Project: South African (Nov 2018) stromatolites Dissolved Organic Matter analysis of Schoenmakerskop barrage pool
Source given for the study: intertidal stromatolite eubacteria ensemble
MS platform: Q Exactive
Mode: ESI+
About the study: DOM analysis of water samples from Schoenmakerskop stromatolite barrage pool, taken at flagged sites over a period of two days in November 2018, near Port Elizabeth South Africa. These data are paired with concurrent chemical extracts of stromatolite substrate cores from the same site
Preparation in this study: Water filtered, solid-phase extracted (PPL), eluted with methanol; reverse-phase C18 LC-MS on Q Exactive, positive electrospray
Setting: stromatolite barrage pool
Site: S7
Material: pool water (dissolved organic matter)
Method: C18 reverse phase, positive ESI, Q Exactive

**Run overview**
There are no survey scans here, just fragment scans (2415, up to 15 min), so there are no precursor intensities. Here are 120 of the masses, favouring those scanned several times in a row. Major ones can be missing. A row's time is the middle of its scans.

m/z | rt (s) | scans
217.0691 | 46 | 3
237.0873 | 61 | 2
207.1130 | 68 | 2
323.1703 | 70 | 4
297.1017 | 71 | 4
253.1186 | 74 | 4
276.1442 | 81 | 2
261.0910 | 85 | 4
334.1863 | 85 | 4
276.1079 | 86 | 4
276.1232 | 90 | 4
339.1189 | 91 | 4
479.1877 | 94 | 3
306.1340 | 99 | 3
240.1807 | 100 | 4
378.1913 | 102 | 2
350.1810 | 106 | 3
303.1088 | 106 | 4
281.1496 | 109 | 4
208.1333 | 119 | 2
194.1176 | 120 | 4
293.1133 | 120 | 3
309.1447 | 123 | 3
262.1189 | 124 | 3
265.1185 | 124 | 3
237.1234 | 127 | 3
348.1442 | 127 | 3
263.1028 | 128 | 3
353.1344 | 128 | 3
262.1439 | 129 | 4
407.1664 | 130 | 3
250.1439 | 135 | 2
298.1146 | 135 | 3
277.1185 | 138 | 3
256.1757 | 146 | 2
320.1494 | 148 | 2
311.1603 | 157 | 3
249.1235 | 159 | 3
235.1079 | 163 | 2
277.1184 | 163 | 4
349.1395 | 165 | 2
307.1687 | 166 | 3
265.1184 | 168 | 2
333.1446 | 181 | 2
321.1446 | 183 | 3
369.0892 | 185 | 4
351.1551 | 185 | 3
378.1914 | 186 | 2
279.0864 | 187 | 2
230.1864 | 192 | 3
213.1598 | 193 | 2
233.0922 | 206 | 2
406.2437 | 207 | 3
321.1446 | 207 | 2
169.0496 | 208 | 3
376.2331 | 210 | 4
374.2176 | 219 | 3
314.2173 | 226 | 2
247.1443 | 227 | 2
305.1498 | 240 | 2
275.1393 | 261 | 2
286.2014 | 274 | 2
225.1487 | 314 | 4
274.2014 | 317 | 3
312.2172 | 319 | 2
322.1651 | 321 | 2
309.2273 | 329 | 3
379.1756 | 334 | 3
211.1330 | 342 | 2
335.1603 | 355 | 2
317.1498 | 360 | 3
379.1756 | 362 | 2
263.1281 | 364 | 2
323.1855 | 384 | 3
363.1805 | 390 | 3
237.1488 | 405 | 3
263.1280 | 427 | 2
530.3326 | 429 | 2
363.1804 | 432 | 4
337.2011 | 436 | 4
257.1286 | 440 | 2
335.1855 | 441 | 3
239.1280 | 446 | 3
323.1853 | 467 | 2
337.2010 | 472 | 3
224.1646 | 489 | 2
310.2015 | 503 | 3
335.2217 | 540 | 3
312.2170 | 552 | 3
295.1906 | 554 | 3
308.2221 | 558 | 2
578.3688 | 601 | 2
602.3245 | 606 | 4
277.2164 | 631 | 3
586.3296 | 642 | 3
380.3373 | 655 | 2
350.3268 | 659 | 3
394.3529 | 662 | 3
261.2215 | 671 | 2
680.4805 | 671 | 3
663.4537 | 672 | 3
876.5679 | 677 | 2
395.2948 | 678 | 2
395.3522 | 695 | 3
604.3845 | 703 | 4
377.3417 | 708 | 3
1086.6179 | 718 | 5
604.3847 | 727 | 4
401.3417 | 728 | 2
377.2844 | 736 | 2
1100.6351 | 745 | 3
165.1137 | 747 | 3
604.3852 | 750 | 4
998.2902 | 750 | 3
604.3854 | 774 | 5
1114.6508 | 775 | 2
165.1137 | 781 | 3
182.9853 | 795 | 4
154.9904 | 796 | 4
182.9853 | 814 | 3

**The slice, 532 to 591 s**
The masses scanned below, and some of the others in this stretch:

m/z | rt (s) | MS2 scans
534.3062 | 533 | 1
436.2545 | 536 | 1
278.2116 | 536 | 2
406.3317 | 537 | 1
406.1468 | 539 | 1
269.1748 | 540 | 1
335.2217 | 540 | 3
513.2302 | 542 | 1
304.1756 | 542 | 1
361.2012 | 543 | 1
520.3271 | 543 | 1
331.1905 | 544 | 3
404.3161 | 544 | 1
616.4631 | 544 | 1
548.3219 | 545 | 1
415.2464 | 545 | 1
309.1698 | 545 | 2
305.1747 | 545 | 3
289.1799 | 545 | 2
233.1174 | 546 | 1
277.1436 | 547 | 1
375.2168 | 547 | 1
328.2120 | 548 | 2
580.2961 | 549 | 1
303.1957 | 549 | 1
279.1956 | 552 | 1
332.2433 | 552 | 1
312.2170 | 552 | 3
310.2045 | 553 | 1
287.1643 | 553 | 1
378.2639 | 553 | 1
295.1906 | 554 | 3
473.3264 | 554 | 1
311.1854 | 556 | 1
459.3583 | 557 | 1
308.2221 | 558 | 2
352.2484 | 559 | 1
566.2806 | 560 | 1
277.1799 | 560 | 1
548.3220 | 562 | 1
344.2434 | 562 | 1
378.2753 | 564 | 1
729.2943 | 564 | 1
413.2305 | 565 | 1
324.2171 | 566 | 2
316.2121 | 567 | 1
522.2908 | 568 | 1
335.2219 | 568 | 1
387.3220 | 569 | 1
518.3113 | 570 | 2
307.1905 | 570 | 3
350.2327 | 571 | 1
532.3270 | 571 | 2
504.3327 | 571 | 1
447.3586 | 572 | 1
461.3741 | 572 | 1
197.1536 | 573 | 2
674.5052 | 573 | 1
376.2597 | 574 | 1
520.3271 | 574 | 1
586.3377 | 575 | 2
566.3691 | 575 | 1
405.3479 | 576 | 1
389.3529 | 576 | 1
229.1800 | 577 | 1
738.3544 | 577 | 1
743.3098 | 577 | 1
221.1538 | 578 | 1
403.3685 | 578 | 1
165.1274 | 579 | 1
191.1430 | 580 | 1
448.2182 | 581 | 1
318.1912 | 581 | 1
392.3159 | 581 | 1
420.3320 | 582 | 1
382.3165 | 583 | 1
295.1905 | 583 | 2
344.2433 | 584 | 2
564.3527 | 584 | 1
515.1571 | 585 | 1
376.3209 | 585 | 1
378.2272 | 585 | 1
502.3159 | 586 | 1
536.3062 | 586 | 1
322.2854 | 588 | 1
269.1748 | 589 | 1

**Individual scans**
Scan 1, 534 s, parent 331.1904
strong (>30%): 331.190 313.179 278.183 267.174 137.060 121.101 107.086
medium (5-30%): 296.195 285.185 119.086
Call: Ion formula C20H27O4+; adduct and structure open. Estimated probability 0.99.
Ranked candidates for C20H26O4 [M+H]+: Sarcostolide C, CC1=CC(=O)CC2=CC(OC2=O)C(C(C)C)CC(=O)C(C)=CCC1 (0.08); 15-Deoxypulic acid, C=C1CCC(C)C(C)(CCC2=CCOC2=O)CC=CC=C1C(=O)O (0.06); not listed (0.86)

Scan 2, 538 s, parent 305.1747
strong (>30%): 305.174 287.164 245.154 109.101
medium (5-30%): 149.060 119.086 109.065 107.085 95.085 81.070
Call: Ion formula C18H25O4+; adduct and structure open. Estimated probability 1.00.

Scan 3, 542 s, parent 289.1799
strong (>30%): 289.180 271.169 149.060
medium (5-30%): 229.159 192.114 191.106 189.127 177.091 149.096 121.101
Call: Ion formula C18H25O3+; adduct and structure open. Estimated probability 1.00.

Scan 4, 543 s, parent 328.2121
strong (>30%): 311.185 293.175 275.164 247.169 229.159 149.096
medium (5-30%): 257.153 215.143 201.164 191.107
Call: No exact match. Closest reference: Isolactarorufin, CC1(C)CC2C(C1)C(C)(O)C13CC1(COC3=O)C2O ([M+NH4]+ 284.1856), shifted by +44.0262 (+C2H4O). So [M+NH4]+ of C17H26O5. The formula is firmer than the structure.

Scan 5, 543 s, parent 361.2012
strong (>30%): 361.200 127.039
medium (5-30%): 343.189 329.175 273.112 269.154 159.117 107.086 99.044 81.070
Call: Ion formula C21H29O5+; adduct and structure open. Estimated probability 1.00.

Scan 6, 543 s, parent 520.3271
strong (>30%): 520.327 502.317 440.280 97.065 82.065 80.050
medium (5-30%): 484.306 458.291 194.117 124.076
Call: Ion formula C29H46NO7+; adduct and structure open. Estimated probability 1.00.

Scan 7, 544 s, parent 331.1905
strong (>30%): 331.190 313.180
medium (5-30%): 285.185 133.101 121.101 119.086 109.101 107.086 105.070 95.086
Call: Ion formula C20H27O4+; adduct and structure open. Estimated probability 1.00.

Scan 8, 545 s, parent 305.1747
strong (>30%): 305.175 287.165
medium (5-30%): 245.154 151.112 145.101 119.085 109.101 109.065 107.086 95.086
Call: Fragments: 287.165 C18H23O3+, 245.154 C16H21O2+, 119.085 C9H11+, 109.101 C8H13+, 109.065 C7H9O+, 107.086 C8H11+. Ion formula C18H25O4+; adduct and structure open. Estimated probability 1.00.

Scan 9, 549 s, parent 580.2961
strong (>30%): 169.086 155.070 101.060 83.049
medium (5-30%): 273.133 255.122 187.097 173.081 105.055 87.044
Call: Likely formula C26H42O13 ([M+NH4]+, ion C26H46NO13+). Estimated probability 0.99. Class: Carboxylic acids and derivatives.

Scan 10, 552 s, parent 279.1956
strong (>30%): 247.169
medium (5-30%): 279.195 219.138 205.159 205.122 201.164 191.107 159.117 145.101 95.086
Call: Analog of Methyl jasmonate (CCC=CCC1C(=O)CCC1CC(=O)OC); mass difference +54.0470, +C4H6. Ion C17H27O3+, neutral C17H26O3. The formula is firmer than the structure.

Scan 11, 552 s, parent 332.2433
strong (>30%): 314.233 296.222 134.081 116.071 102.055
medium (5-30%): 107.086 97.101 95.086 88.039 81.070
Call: Fragment formulas: 314.233 C17H32NO4+, 134.081 C5H12NO3+, 102.055 C4H8NO2+. Likely formula C17H33NO5 ([M+H]+, ion C17H34NO5+). Estimated probability 0.95. Class: Carboxylic acids and derivatives.

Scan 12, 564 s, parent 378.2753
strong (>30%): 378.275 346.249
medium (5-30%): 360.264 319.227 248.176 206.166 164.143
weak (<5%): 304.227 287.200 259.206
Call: Likely formula C21H35N3O3 ([M+H]+, ion C21H36N3O3+). Estimated probability 0.98.

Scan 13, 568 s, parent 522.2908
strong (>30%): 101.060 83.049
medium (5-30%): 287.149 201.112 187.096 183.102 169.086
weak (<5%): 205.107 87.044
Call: Likely formula C24H40O11 ([M+NH4]+, ion C24H44NO11+). Estimated probability 0.99. Class: Carboxylic acids and derivatives.

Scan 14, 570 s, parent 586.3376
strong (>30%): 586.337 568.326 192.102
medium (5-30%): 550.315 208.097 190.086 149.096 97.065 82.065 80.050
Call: Ion formula probably C33H48NO8+. Estimated probability 0.88.

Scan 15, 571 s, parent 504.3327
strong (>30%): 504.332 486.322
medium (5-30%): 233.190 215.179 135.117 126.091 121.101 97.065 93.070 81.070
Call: Ion formula C29H46NO6+; adduct and structure open. Estimated probability 0.98.

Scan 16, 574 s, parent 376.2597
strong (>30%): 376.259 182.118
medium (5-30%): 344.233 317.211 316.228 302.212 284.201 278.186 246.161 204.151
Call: Likely formula C21H33N3O3 ([M+H]+, ion C21H34N3O3+). Estimated probability 0.77.

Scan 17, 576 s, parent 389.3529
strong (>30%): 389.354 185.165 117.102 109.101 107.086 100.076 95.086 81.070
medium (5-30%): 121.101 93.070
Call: Ion formula C25H45N2O+; adduct and structure open. Estimated probability 0.91. Class: Prenol lipids.

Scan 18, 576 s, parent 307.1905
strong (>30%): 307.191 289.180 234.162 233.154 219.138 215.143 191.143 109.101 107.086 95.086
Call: Ion formula C18H27O4+; adduct and structure open. Estimated probability 1.00.

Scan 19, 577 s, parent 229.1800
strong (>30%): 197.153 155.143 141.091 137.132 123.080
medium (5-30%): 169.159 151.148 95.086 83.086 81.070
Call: Assigned product ions: 197.153 C12H21O2+, 155.143 C10H19O+. Likely formula C13H24O3 ([M+H]+, ion C13H25O3+). Estimated probability 0.99.

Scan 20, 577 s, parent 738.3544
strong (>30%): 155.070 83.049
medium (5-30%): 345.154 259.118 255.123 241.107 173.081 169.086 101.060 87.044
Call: Likely formula C33H52O17 ([M+NH4]+, ion C33H56NO17+). Estimated probability 0.98. Class: Carboxylic acids and derivatives.

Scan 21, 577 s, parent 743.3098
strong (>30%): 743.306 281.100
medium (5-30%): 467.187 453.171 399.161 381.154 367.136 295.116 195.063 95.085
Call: Elutes with scan 20, and the two masses fit one molecule, C33H52O17, as [M+NH4]+ there and [M+Na]+ here. So this ion is probably C33H52NaO17+.

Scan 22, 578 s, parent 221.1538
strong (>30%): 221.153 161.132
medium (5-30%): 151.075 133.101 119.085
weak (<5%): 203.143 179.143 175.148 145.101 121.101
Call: Ion formula C14H21O2+; adduct and structure open. Estimated probability 1.00.

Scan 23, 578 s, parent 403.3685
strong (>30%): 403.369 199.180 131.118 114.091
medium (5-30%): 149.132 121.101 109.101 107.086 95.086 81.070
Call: Likely formula C26H46N2O ([M+H]+, ion C26H47N2O+). Estimated probability 0.99. Class: Prenol lipids.
Ranked candidates for C26H46N2O [M+H]+: CC(=O)NCCCCN(CC=C(C)C)CC=C(C)CCC=C(C)CCC=C(C)C (in silico) (0.16); not listed (0.84)

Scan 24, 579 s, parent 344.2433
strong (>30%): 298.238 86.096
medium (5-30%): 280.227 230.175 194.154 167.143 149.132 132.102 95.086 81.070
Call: Likely formula C18H33NO5 ([M+H]+, ion C18H34NO5+). Estimated probability 0.96. Class: Carboxylic acids and derivatives.

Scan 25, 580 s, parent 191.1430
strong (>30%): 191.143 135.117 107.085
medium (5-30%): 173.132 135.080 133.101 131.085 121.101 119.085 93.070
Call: Peaks explained: 173.132 C13H17+, 135.117 C10H15+, 107.085 C8H11+. Ion formula C13H19O+; adduct and structure open. Estimated probability 1.00.

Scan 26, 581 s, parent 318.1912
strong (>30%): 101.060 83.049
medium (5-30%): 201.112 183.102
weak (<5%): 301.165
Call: Fragment formulas: 183.102 C10H15O3+, 101.060 C5H9O2+, 83.049 C5H7O+. Ion formula C15H28NO6+; adduct and structure open. Estimated probability 1.00.

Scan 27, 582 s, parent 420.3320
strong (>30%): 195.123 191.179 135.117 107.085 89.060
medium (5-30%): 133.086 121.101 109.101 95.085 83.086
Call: Peaks explained: 195.123 C8H19O5+, 191.179 C14H23+, 135.117 C10H15+, 107.085 C8H11+. Likely formula C22H42O6 ([M+NH4]+, ion C22H46NO6+). Estimated probability 0.90.

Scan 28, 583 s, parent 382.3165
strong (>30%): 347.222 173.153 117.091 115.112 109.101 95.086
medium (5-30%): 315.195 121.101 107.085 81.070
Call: Assigned ions: 173.153 C10H21O2+, 117.091 C6H13O2+, 115.112 C7H15O+, 109.101 C8H13+, 107.085 C8H11+, 95.086 C7H11+. Likely formula C19H40O6 ([M+NH4]+, ion C19H44NO6+). Estimated probability 0.95. Class: Organooxygen compounds.
Ranked candidates for C19H40O6 [M+NH4]+: 5,8,11,14-tetramethyl-4,7,10,13,16-pentaoxaicosan-2-ol, CCCCOCC(C)OCC(C)OCC(C)OCC(C)OCC(C)O (0.07); CCCCOC(C)COC(C)COC(C)COC(C)COC(C)CO (0.04); not listed (0.89)

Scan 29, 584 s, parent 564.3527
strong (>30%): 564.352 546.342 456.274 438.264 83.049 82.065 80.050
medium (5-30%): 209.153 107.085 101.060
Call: Fragment formulas: 546.342 C31H48NO7+, 209.153 C13H21O2+, 101.060 C5H9O2+, 83.049 C5H7O+, 82.065 C5H8N+, 80.050 C5H6N+. Ion formula C31H50NO8+; adduct and structure open. Estimated probability 0.93.

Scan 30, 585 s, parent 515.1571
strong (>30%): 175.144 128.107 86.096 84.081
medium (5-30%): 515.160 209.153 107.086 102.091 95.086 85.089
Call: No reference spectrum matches. Formula: undetermined. Fragments with one fitting formula: 128.107 C7H14NO+, 107.086 C8H11+, 102.091 C5H12NO+, 86.096 C5H12N+, 84.081 C5H10N+. Often a marker: 86.096 (leucine or isoleucine immonium), 84.081 (lysine or pipecolate immonium); isomers are possible.

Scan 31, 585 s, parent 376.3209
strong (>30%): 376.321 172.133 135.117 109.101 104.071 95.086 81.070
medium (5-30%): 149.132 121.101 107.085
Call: Likely formula C24H41NO2 ([M+H]+, ion C24H42NO2+). Estimated probability 0.94.

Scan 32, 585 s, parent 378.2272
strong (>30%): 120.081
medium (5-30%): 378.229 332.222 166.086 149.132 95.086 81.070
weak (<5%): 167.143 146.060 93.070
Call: Peaks explained: 166.086 C9H12NO2+, 120.081 C8H10N+. Likely formula C21H31NO5 ([M+H]+, ion C21H32NO5+). Estimated probability 0.97. Class: Carboxylic acids and derivatives.

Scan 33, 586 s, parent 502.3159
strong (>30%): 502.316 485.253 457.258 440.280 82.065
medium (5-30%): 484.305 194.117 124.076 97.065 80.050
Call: Ion formula C29H44NO6+; adduct and structure open. A better scan would help confirm this. Estimated probability 0.95.

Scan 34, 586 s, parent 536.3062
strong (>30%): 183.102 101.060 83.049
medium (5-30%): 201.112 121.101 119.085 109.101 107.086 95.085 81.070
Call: Likely formula C25H42O11 ([M+NH4]+, ion C25H46NO11+). Estimated probability 0.94.

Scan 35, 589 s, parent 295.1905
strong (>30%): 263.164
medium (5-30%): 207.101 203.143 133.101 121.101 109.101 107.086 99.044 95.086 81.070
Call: Likely formula C17H26O4 ([M+H]+, ion C17H27O4+). Estimated probability 0.90.

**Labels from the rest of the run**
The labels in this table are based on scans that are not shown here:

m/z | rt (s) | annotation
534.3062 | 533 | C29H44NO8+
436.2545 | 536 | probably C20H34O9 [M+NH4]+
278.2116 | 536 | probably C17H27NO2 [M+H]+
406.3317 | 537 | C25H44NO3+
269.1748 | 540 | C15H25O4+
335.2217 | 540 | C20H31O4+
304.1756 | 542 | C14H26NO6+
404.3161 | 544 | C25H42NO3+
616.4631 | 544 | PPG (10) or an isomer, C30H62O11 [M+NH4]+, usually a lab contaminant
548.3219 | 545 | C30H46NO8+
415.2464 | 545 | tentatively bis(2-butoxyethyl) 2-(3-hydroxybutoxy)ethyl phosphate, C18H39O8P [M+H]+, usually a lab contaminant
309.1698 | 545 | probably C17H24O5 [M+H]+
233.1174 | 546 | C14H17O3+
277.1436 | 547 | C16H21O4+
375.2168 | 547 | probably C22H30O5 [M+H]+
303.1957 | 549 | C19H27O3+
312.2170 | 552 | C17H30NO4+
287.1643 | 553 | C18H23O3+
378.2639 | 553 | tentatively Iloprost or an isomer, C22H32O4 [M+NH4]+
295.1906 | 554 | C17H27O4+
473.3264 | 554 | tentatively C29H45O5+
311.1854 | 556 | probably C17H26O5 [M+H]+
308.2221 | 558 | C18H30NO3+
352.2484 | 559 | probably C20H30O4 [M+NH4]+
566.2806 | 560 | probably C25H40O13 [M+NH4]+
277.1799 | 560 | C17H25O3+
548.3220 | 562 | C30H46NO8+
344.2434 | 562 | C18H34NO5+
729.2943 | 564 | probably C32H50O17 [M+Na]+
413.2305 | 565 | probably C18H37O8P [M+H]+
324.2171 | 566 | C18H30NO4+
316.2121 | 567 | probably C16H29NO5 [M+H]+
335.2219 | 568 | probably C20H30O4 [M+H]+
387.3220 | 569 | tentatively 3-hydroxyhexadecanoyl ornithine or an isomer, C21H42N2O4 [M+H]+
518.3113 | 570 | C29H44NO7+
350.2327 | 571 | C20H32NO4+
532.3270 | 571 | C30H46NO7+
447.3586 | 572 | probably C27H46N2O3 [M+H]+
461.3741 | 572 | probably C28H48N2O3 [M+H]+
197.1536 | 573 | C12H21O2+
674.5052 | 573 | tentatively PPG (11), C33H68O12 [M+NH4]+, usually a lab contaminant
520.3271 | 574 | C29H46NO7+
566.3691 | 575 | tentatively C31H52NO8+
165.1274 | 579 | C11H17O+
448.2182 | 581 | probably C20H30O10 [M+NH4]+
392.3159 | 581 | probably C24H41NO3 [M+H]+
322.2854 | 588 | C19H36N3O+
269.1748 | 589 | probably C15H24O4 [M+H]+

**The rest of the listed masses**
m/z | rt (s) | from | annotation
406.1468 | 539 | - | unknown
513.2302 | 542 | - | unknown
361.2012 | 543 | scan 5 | C21H29O5+
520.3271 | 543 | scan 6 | C29H46NO7+
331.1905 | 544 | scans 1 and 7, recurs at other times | C20H27O4+ (perhaps background, or a peak's tail)
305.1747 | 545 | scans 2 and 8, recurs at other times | C18H25O4+ (perhaps background, or a peak's tail)
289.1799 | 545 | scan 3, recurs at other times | C18H25O3+ (perhaps background, or a peak's tail)
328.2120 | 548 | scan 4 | probably C17H26O5 [M+NH4]+
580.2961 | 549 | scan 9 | probably C26H42O13 [M+NH4]+
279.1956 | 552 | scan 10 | C17H27O3+
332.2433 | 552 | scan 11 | probably C17H33NO5 [M+H]+
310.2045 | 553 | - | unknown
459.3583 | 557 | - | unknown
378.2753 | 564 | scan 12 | probably C21H35N3O3 [M+H]+
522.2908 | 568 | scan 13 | probably C24H40O11 [M+NH4]+
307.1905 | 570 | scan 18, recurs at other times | C18H27O4+ (perhaps background, or a peak's tail)
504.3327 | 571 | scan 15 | C29H46NO6+
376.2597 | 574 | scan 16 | probably C21H33N3O3 [M+H]+
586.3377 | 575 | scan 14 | tentatively C33H48NO8+
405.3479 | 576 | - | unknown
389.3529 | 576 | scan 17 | C25H45N2O+
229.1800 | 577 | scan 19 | probably C13H24O3 [M+H]+
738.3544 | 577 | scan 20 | probably C33H52O17 [M+NH4]+
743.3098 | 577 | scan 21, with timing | probably [M+Na]+ of the molecule that gives 738.3544 (C33H52O17)
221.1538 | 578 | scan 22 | C14H21O2+
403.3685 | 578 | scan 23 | probably C26H46N2O [M+H]+
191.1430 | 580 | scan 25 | C13H19O+
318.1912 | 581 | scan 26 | C15H28NO6+
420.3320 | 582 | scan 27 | probably C22H42O6 [M+NH4]+
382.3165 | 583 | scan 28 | probably C19H40O6 [M+NH4]+
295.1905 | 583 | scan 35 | probably C17H26O4 [M+H]+
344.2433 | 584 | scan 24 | probably C18H33NO5 [M+H]+
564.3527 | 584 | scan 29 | C31H50NO8+
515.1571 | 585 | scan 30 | unknown
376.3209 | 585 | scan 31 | probably C24H41NO2 [M+H]+
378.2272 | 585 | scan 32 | probably C21H31NO5 [M+H]+
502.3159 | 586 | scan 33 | probably C29H44NO6+
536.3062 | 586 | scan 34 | probably C25H42O11 [M+NH4]+

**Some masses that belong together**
- At 577 s, 2 masses probably come from one molecule, C33H52O17: 738.3544 [M+NH4]+ and 743.3098 [M+Na]+.